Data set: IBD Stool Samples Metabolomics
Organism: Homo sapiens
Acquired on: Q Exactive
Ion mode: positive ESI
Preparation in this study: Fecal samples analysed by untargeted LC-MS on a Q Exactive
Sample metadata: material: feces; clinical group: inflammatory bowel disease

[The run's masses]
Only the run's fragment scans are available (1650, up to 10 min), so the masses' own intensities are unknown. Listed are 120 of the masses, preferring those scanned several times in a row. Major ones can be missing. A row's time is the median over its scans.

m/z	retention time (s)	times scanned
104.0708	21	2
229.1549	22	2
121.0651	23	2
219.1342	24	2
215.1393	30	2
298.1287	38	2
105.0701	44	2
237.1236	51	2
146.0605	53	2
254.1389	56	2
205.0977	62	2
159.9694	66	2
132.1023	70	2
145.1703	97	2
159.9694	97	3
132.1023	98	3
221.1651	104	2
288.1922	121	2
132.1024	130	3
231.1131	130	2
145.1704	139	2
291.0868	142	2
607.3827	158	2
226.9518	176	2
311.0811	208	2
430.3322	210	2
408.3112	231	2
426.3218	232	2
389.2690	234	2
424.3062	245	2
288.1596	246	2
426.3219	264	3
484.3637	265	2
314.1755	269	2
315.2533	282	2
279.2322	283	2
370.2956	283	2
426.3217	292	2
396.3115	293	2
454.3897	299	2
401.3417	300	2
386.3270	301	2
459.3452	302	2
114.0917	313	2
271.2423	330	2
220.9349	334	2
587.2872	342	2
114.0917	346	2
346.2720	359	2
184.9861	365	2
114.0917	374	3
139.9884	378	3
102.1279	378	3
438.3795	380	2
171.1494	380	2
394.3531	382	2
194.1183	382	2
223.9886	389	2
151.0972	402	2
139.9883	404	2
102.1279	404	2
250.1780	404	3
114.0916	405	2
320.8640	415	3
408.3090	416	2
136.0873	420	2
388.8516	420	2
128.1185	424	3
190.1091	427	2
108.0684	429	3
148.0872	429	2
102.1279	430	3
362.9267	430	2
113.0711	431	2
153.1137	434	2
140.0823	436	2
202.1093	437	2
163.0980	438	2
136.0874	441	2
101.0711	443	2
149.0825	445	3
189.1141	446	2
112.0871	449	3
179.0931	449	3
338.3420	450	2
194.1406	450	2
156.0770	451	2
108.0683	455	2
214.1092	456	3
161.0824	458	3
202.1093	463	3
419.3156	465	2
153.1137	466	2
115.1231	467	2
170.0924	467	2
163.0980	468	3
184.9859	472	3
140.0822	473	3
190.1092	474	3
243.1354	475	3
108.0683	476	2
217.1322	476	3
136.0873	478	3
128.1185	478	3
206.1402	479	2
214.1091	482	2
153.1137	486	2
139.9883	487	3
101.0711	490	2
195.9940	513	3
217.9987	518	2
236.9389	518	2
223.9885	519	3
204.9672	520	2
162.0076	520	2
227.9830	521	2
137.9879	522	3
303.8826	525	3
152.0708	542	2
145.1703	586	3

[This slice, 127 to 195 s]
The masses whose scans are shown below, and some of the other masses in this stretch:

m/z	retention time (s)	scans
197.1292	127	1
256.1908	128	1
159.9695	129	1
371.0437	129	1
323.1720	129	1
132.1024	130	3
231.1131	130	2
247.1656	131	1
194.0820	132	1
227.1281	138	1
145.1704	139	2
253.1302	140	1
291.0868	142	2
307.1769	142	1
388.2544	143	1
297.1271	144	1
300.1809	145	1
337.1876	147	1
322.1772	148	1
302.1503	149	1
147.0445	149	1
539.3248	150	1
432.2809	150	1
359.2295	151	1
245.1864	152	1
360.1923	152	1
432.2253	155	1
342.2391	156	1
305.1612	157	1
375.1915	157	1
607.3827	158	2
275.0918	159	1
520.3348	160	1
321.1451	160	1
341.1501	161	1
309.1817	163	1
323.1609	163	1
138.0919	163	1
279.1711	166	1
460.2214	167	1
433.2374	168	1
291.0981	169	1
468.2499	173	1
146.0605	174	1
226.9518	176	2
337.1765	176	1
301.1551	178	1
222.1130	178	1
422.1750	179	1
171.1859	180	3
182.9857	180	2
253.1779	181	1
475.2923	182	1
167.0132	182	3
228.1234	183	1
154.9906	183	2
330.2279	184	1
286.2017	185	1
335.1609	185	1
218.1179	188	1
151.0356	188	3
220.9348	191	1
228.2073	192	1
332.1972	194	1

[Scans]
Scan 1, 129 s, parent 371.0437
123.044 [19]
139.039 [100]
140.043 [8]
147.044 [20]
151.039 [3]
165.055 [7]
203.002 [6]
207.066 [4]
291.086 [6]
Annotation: Ion C15H15O9S+, likely [M+H]+ of C15H14O9S; structure open. Class: Flavonoids.
Peak formulas, by exact mass:
- m/z 291.086 C15H15O6+
- m/z 203.002 C7H7O5S+
- m/z 165.055 C9H9O3+
- m/z 147.044 C9H7O2+
- m/z 139.039 C7H7O3+
- m/z 123.044 C7H7O2+
Candidates for C15H14O9S [M+H]+, with the chance of each:
- Catechin 3'-sulfate, O=S(=O)(O)Oc1cc(C2Oc3cc(O)cc(O)c3CC2O)ccc1O, p=0.06
- Catechin 4'-sulfate, O=S(=O)(O)Oc1ccc(C2Oc3cc(O)cc(O)c3CC2O)cc1O, p=0.04
- something else, p=0.90

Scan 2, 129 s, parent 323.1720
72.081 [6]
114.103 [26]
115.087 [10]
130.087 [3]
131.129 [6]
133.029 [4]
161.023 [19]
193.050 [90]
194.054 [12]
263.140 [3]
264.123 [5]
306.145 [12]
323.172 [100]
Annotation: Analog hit: Feruloyl agmatine | COc1cc(C=CC(=O)NCCCCN=C(N)N)ccc1O | [M+H]+ | delta +15.9949 | +O. So [M+H]+ of C15H22N4O4. Treat the relationship as a lead only.
Peak formulas, by exact mass:
- m/z 323.172 C15H23N4O4+ (precursor)
- m/z 306.145 C15H20N3O4+
- m/z 264.123 C14H18NO4+
- m/z 263.140 C14H19N2O3+
- m/z 193.050 C10H9O4+
- m/z 161.023 C9H5O3+
- m/z 133.029 C8H5O2+
- m/z 131.129 C5H15N4+
- m/z 115.087 C5H11N2O+
- m/z 114.103 C5H12N3+

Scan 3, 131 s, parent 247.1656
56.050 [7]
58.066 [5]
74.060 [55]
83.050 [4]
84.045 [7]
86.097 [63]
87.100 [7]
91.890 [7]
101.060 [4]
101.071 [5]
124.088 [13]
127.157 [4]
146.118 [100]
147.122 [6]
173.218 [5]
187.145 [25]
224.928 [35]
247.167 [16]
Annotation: Ion C11H23N2O4+, likely [M+H]+ of C11H22N2O4; structure open.
Peak formulas, by exact mass:
- m/z 247.167 C11H23N2O4+ (precursor)
- m/z 187.145 C9H19N2O2+
- m/z 146.118 C7H16NO2+
- m/z 101.071 C4H9N2O+
- m/z 101.060 C5H9O2+
- m/z 86.097 C5H12N+
- m/z 84.045 C4H6NO+
- m/z 83.050 C5H7O+
- m/z 74.060 C3H8NO+
- m/z 58.066 C3H8N+
- m/z 56.050 C3H6N+
Candidates for C11H22N2O4 [M+H]+, with the chance of each:
- COC(=O)C(CC(C)C)NC(=O)C(N)C(C)O (in silico), p=0.10
- CCC(C)C(NC(=O)C(N)C(C)O)C(=O)OC (in silico), p=0.03
- something else, p=0.87

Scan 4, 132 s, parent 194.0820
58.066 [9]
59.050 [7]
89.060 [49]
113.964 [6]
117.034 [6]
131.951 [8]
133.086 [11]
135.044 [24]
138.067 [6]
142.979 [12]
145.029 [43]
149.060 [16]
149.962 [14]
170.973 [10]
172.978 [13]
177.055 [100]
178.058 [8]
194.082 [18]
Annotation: Ion formula C10H12NO3+; adduct and structure open.
Peak formulas, by exact mass:
- m/z 194.082 C10H12NO3+ (precursor)
- m/z 177.055 C10H9O3+
- m/z 149.060 C9H9O2+
- m/z 145.029 C9H5O2+
- m/z 135.044 C8H7O2+
- m/z 117.034 C8H5O+
- m/z 89.060 C4H9O2+
- m/z 59.050 C3H7O+
- m/z 58.066 C3H8N+

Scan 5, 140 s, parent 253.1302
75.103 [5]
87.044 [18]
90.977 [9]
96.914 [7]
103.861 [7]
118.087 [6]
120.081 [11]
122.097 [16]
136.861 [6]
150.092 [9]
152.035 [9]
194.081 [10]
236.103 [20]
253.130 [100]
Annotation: Ion C11H17N4O3+, likely [M+H]+ of C11H16N4O3; structure open. A better scan would help confirm this.
Peak formulas, by exact mass:
- m/z 253.130 C11H17N4O3+ (precursor)
- m/z 236.103 C11H14N3O3+
- m/z 194.081 C10H12NO3+
- m/z 152.035 C7H6NO3+
- m/z 150.092 C9H12NO+
- m/z 122.097 C8H12N+
- m/z 120.081 C8H10N+
- m/z 118.087 C5H12NO2+
- m/z 87.044 C4H7O2+

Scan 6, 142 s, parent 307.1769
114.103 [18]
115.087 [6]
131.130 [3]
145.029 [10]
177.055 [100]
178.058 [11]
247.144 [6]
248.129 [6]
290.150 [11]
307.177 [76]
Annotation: [M+H]+ of C15H22N4O3. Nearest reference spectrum Feruloyl agmatine, COc1cc(C=CC(=O)NCCCCN=C(N)N)ccc1O; the fit is partial, so an isomer is as likely.
Peak formulas, by exact mass:
- m/z 307.177 C15H23N4O3+ (precursor)
- m/z 177.055 C10H9O3+
- m/z 145.029 C9H5O2+
- m/z 131.130 C5H15N4+
- m/z 114.103 C5H12N3+

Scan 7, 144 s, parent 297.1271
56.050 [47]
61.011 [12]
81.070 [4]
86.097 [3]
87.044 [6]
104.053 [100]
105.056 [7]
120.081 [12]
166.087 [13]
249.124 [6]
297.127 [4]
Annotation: [M+H]+ of H-Met-Phe-OH (C14H20N2O3S); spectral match. c1(CC(NC(=O)C(N)CCSC)C(=O)O)ccccc1.
Peak formulas, by exact mass:
- m/z 297.127 C14H21N2O3S+ (precursor)
- m/z 249.124 C13H17N2O3+
- m/z 166.087 C9H12NO2+
- m/z 120.081 C8H10N+ phenylalanine immonium
- m/z 104.053 C4H10NS+
- m/z 86.097 C5H12N+
- m/z 61.011 C2H5S+
- m/z 56.050 C3H6N+

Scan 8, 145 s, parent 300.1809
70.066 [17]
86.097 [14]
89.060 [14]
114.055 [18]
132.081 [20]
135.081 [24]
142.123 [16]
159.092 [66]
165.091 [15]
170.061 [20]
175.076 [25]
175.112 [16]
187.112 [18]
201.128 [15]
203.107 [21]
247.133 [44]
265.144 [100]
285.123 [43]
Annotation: Ion formula C15H26NO5+; adduct and structure open.
Peak formulas, by exact mass:
- m/z 265.144 C15H21O4+
- m/z 247.133 C15H19O3+
- m/z 203.107 C13H15O2+
- m/z 201.128 C14H17O+
- m/z 187.112 C13H15O+
- m/z 175.112 C12H15O+
- m/z 165.091 C10H13O2+
- m/z 135.081 C9H11O+
- m/z 89.060 C4H9O2+

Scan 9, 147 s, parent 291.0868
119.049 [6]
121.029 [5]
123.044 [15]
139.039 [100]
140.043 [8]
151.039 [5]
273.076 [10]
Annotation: Appears at about the same time as scan 5, and together they fit one molecule, C11H16N4O3, as [M+H]+ there and [M+K]+ here. Without that clue: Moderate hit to epicatechin, c1c(C2Oc3cc(O)cc(O)c3CC2O)ccc(O)c1O; C15H14O6 as [M+H]+. The formula is firmer than the structure. Could also be 3`,4,4`,5,7-Pentahydroxyflavan (Oc1cc(O)c2c(c1)OC(c1ccc(O)c(O)c1)CC2O).
Peak formulas, by exact mass:
- m/z 273.076 C15H13O5+
- m/z 151.039 C8H7O3+
- m/z 139.039 C7H7O3+
- m/z 123.044 C7H7O2+

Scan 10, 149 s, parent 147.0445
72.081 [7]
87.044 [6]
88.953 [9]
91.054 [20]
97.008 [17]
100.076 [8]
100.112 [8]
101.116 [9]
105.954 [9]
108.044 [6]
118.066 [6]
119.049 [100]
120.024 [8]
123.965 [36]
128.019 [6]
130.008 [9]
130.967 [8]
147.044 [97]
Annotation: Ion formula C9H7O2+; adduct and structure open.
Peak formulas, by exact mass:
- m/z 147.044 C9H7O2+ (precursor)
- m/z 119.049 C8H7O+
- m/z 91.054 C7H7+

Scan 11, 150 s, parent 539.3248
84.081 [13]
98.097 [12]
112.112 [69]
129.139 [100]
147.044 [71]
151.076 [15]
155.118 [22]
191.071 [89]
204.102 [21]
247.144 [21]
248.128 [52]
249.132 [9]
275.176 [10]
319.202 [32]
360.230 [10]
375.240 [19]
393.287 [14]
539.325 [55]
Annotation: Ion C30H43N4O5+, likely [M+H]+ of C30H42N4O5; structure open.
Peak formulas, by exact mass:
- m/z 539.325 C30H43N4O5+ (precursor)
- m/z 393.287 C21H37N4O3+
- m/z 375.240 C20H31N4O3+
- m/z 319.202 C18H27N2O3+
- m/z 275.176 C16H23N2O2+
- m/z 248.128 C14H18NO3+
- m/z 247.144 C14H19N2O2+
- m/z 204.102 C12H14NO2+
- m/z 191.071 C11H11O3+
- m/z 155.118 C8H15N2O+
- m/z 151.076 C9H11O2+
- m/z 147.044 C9H7O2+
- m/z 129.139 C7H17N2+
- m/z 112.112 C7H14N+
- m/z 98.097 C6H12N+
- m/z 84.081 C5H10N+
Candidates for C30H42N4O5 [M+H]+, with the chance of each:
- COc1ccc(C=CC(=O)N2CCCCNCCCNC(c3ccc(O)cc3)CC(=O)NCCC2)cc1OC (in silico), p=0.13
- something else, p=0.87

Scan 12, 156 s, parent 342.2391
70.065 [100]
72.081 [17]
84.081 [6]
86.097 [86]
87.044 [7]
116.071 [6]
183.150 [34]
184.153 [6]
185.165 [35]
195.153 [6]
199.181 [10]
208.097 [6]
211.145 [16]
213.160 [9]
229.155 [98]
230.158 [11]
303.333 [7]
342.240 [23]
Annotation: C17H31N3O4, [M+H]+: diprotin A or an isomer (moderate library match). CCC(C)C(N)C(=O)N1CCCC1C(=O)NC(C(=O)O)C(C)CC.
Peak formulas, by exact mass:
- m/z 342.240 C17H32N3O4+ (precursor)
- m/z 229.155 C11H21N2O3+
- m/z 211.145 C11H19N2O2+
- m/z 183.150 C10H19N2O+
- m/z 116.071 C5H10NO2+
- m/z 86.097 C5H12N+
- m/z 84.081 C5H10N+
- m/z 72.081 C4H10N+
- m/z 70.065 C4H8N+

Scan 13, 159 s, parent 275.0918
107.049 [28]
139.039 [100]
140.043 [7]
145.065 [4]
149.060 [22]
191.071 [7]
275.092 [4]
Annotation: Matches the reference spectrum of Afzelechin. Formula C15H14O5, ion [M+H]+, structure Oc1ccc(C2Oc3cc(O)cc(O)c3CC2O)cc1.
Peak formulas, by exact mass:
- m/z 275.092 C15H15O5+ (precursor)
- m/z 191.071 C11H11O3+
- m/z 149.060 C9H9O2+
- m/z 145.065 C10H9O+
- m/z 139.039 C7H7O3+
- m/z 107.049 C7H7O+ hydroxybenzyl

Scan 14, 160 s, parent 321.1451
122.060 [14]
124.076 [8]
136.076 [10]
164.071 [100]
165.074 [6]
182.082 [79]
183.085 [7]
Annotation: Ion formula C16H21N2O5+; adduct and structure open.
Peak formulas, by exact mass:
- m/z 182.082 C9H12NO3+
- m/z 164.071 C9H10NO2+
- m/z 136.076 C8H10NO+
- m/z 124.076 C7H10NO+
- m/z 122.060 C7H8NO+

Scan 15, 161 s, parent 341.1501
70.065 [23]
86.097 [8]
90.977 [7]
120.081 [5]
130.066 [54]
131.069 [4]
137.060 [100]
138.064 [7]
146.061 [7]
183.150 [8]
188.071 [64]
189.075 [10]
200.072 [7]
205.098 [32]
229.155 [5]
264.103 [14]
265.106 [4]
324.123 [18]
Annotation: C19H20N2O4, [M+H]+: COc1cc(CNC(Cc2c[nH]c3ccccc23)C(=O)O)ccc1O or an isomer (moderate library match).
Peak formulas, by exact mass:
- m/z 324.123 C19H18NO4+
- m/z 264.103 C17H14NO2+
- m/z 205.098 C11H13N2O2+
- m/z 188.071 C11H10NO2+
- m/z 146.061 C9H8NO+
- m/z 137.060 C8H9O2+
- m/z 130.066 C9H8N+

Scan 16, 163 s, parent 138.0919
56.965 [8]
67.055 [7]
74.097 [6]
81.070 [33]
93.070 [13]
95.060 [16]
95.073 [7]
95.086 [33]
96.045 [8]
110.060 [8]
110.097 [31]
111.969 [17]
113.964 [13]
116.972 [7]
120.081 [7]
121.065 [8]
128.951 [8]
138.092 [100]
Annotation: Ion formula C8H12NO+; adduct and structure open.
Peak formulas, by exact mass:
- m/z 138.092 C8H12NO+ (precursor)
- m/z 121.065 C8H9O+
- m/z 120.081 C8H10N+
- m/z 110.097 C7H12N+
- m/z 110.060 C6H8NO+
- m/z 96.045 C5H6NO+
- m/z 95.086 C7H11+
- m/z 93.070 C7H9+
- m/z 81.070 C6H9+
- m/z 67.055 C5H7+

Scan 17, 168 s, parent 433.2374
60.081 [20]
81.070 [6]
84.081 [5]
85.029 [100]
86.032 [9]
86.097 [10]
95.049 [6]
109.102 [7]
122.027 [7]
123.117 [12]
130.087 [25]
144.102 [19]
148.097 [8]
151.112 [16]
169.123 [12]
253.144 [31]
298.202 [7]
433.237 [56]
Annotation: Ion C20H37N2O6S+, likely [M+H]+ of C20H36N2O6S; structure open.
Peak formulas, by exact mass:
- m/z 433.237 C20H37N2O6S+ (precursor)
- m/z 298.202 C16H28NO4+
- m/z 253.144 C14H21O4+
- m/z 169.123 C10H17O2+
- m/z 151.112 C10H15O+
- m/z 148.097 C6H14NO3+
- m/z 144.102 C7H14NO2+
- m/z 130.087 C6H12NO2+
- m/z 123.117 C9H15+
- m/z 122.027 C3H8NO2S+
- m/z 109.102 C8H13+
- m/z 95.049 C6H7O+
- m/z 86.097 C5H12N+
- m/z 85.029 C4H5O2+
- m/z 84.081 C5H10N+
- m/z 81.070 C6H9+
- m/z 60.081 C3H10N+
Candidates for C20H36N2O6S [M+H]+, with the chance of each:
- CCCCCC=CC(CC(=O)OC(CC(=O)[O-])C[N+](C)(C)C)SCC(N)C(=O)O (in silico), p=0.14
- CCCCCC=CC(CC(=O)OC(CCC(=O)[O-])[N+](C)(C)C)SCC(N)C(=O)O (in silico), p=0.03
- something else, p=0.83

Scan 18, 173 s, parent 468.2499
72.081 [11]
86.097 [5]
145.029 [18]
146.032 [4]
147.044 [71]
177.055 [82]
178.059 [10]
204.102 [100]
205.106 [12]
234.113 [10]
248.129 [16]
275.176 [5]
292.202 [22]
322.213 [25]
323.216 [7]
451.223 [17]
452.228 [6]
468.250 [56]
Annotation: Ion formula C26H34N3O5+; adduct and structure open.
Peak formulas, by exact mass:
- m/z 468.250 C26H34N3O5+ (precursor)
- m/z 451.223 C26H31N2O5+
- m/z 322.213 C17H28N3O3+
- m/z 292.202 C16H26N3O2+
- m/z 275.176 C16H23N2O2+
- m/z 248.129 C14H18NO3+
- m/z 234.113 C13H16NO3+
- m/z 204.102 C12H14NO2+
- m/z 177.055 C10H9O3+
- m/z 147.044 C9H7O2+
- m/z 145.029 C9H5O2+
- m/z 86.097 C5H12N+
- m/z 72.081 C4H10N+

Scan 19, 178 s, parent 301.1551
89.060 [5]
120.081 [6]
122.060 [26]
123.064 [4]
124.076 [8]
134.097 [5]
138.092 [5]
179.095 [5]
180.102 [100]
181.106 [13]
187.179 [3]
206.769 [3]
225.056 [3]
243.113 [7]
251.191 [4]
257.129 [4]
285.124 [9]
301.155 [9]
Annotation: Ion formula C17H21N2O3+; adduct and structure open.
Peak formulas, by exact mass:
- m/z 301.155 C17H21N2O3+ (precursor)
- m/z 285.124 C16H17N2O3+
- m/z 243.113 C14H15N2O2+
- m/z 180.102 C10H14NO2+
- m/z 138.092 C8H12NO+
- m/z 134.097 C9H12N+
- m/z 124.076 C7H10NO+
- m/z 122.060 C7H8NO+
- m/z 120.081 C8H10N+

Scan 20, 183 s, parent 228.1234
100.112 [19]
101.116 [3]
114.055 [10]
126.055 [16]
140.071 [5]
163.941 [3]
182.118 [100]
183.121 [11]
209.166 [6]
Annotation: Ion C11H18NO4+, likely [M+H]+ of C11H17NO4; structure open. Class: Carboxylic acids and derivatives.
Peak formulas, by exact mass:
- m/z 182.118 C10H16NO2+
- m/z 140.071 C7H10NO2+
- m/z 126.055 C6H8NO2+
- m/z 114.055 C5H8NO2+
- m/z 100.112 C6H14N+
Candidates for C11H17NO4 [M+H]+, with the chance of each:
- 2-(2,6-dioxopiperidin-1-yl)-4-methylpentanoic acid, CC(C)CC(C(=O)O)N1C(=O)CCCC1=O, p=0.14
- 2-(2,6-dioxopiperidin-1-yl)-3-methylpentanoic acid, CCC(C)C(C(=O)O)N1C(=O)CCCC1=O, p=0.14
- 2-(2,6-dioxopiperidin-1-yl)hexanoic acid, CCCCC(C(=O)O)N1C(=O)CCCC1=O, p=0.08
- something else, p=0.64

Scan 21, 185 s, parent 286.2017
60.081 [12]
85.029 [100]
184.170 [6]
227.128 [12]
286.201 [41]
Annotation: Fragments are those of a acylcarnitine. Mass fits CAR 8:1, C15H27NO4, as [M+H]+.
Peak formulas, by exact mass:
- m/z 286.201 C15H28NO4+ (precursor)
- m/z 227.128 C12H19O4+
- m/z 184.170 C11H22NO+
- m/z 85.029 C4H5O2+
- m/z 60.081 C3H10N+

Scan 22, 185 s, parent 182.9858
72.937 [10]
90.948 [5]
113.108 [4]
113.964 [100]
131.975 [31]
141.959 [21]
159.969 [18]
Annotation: Reads as inorganic or metal-containing ion.

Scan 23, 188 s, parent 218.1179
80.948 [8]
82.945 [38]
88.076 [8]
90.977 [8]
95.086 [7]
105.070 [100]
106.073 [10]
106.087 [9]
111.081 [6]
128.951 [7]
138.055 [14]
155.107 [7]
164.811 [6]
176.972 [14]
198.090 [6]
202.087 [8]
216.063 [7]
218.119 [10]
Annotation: Tentative composition C13H16NO2+.
Peak formulas, by exact mass:
- m/z 218.119 C13H16NO2+ (precursor)
- m/z 202.087 C12H12NO2+
- m/z 138.055 C7H8NO2+
- m/z 111.081 C7H11O+
- m/z 105.070 C8H9+
- m/z 95.086 C7H11+
- m/z 88.076 C4H10NO+

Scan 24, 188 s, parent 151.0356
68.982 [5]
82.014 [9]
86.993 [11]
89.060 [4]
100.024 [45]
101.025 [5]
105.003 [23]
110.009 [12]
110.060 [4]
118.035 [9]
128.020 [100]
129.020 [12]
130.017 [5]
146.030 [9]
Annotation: Probably not a sample metabolite as such: magnesium adduct ion, MgC5H7N2O2+.

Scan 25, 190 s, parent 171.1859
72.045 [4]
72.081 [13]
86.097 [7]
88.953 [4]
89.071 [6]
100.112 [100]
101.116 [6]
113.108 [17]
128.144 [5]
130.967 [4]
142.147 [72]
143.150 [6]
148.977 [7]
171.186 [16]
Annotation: Ion C10H23N2+, likely [M+H]+ of C10H22N2; structure open.
Peak formulas, by exact mass:
- m/z 171.186 C10H23N2+ (precursor)
- m/z 128.144 C8H18N+
- m/z 113.108 C6H13N2+
- m/z 100.112 C6H14N+
- m/z 86.097 C5H12N+
- m/z 72.081 C4H10N+
Candidates for C10H22N2 [M+H]+, with the chance of each:
- N,N,N',N'-tetraethylethene-1,2-diamine, CCN(C=CN(CC)CC)CC, p=0.17
- something else, p=0.83

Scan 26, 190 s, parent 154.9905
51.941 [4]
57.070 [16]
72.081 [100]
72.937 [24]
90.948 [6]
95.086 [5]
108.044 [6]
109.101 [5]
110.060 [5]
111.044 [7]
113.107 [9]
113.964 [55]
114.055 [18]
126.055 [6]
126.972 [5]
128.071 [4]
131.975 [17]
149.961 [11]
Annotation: Probably not a sample metabolite as such: iron adduct ion, FeC4H7N2O+.

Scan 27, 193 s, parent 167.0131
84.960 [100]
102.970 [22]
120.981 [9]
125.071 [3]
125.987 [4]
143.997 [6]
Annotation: Reads as inorganic or metal-containing ion.

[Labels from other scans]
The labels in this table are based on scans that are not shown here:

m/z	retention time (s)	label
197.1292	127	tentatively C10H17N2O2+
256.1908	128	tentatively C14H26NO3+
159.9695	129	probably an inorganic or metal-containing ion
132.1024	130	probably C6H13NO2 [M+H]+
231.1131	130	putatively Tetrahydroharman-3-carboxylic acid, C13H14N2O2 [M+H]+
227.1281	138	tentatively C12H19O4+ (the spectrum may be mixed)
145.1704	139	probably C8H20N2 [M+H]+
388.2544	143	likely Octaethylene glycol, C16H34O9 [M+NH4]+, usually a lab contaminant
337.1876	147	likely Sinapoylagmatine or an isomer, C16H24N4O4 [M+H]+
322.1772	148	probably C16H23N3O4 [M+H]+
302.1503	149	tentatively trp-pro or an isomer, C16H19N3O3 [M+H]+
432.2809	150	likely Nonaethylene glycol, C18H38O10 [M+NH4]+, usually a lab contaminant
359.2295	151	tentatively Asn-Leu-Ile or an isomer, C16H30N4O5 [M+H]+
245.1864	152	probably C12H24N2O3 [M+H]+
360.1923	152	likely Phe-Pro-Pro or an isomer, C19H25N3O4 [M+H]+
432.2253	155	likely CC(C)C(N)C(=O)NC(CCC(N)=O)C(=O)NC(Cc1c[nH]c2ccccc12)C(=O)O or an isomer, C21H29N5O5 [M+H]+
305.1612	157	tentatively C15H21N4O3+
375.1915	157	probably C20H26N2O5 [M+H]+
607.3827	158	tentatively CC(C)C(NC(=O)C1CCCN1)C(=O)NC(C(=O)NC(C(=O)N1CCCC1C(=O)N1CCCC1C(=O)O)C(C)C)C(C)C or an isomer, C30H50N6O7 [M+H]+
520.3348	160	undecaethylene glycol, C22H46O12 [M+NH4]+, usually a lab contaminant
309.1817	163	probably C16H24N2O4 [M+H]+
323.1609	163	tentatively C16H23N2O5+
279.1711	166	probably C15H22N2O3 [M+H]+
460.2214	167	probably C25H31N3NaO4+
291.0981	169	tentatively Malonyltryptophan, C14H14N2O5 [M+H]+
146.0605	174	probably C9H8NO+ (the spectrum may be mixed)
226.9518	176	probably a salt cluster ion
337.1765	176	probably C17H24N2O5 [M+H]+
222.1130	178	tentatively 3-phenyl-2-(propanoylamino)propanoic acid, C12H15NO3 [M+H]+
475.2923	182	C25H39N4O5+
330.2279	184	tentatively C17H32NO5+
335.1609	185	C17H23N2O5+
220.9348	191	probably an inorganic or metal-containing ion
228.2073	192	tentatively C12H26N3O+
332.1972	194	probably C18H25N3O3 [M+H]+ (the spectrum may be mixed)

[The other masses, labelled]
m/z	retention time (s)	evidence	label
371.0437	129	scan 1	probably C15H14O9S [M+H]+
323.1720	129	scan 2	probably C15H22N4O4 [M+H]+
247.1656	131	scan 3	probably C11H22N2O4 [M+H]+
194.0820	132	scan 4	C10H12NO3+
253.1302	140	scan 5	probably C11H16N4O3 [M+H]+
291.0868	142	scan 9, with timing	tentatively epicatechin or an isomer, C15H14O6 [M+H]+, though it may just be [M+K]+ of the molecule that gives 253.1302 (C11H16N4O3)
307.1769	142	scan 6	tentatively Feruloyl agmatine or an isomer, C15H22N4O3 [M+H]+
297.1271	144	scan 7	putatively H-Met-Phe-OH, C14H20N2O3S [M+H]+
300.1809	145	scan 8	C15H26NO5+
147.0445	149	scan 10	C9H7O2+
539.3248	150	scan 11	probably C30H42N4O5 [M+H]+
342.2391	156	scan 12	tentatively diprotin A or an isomer, C17H31N3O4 [M+H]+
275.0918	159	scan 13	putatively Afzelechin, C15H14O5 [M+H]+
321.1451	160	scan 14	C16H21N2O5+
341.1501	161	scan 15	tentatively COc1cc(CNC(Cc2c[nH]c3ccccc23)C(=O)O)ccc1O or an isomer, C19H20N2O4 [M+H]+
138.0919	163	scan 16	C8H12NO+
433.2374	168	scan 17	probably C20H36N2O6S [M+H]+
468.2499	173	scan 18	C26H34N3O5+
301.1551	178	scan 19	C17H21N2O3+
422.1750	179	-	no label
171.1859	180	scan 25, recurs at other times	probably C10H22N2 [M+H]+ (perhaps background, or a peak's tail)
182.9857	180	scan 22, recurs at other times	probably an inorganic or metal-containing ion (perhaps background, or a peak's tail)
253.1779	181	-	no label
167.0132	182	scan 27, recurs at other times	probably an inorganic or metal-containing ion (perhaps background, or a peak's tail)
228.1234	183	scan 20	probably C11H17NO4 [M+H]+
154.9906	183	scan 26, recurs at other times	probably an iron adduct ion (perhaps background, or a peak's tail)
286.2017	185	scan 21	CAR 8:1, C15H27NO4 [M+H]+
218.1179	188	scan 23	tentatively C13H16NO2+
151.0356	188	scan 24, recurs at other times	probably a magnesium adduct ion (perhaps background, or a peak's tail)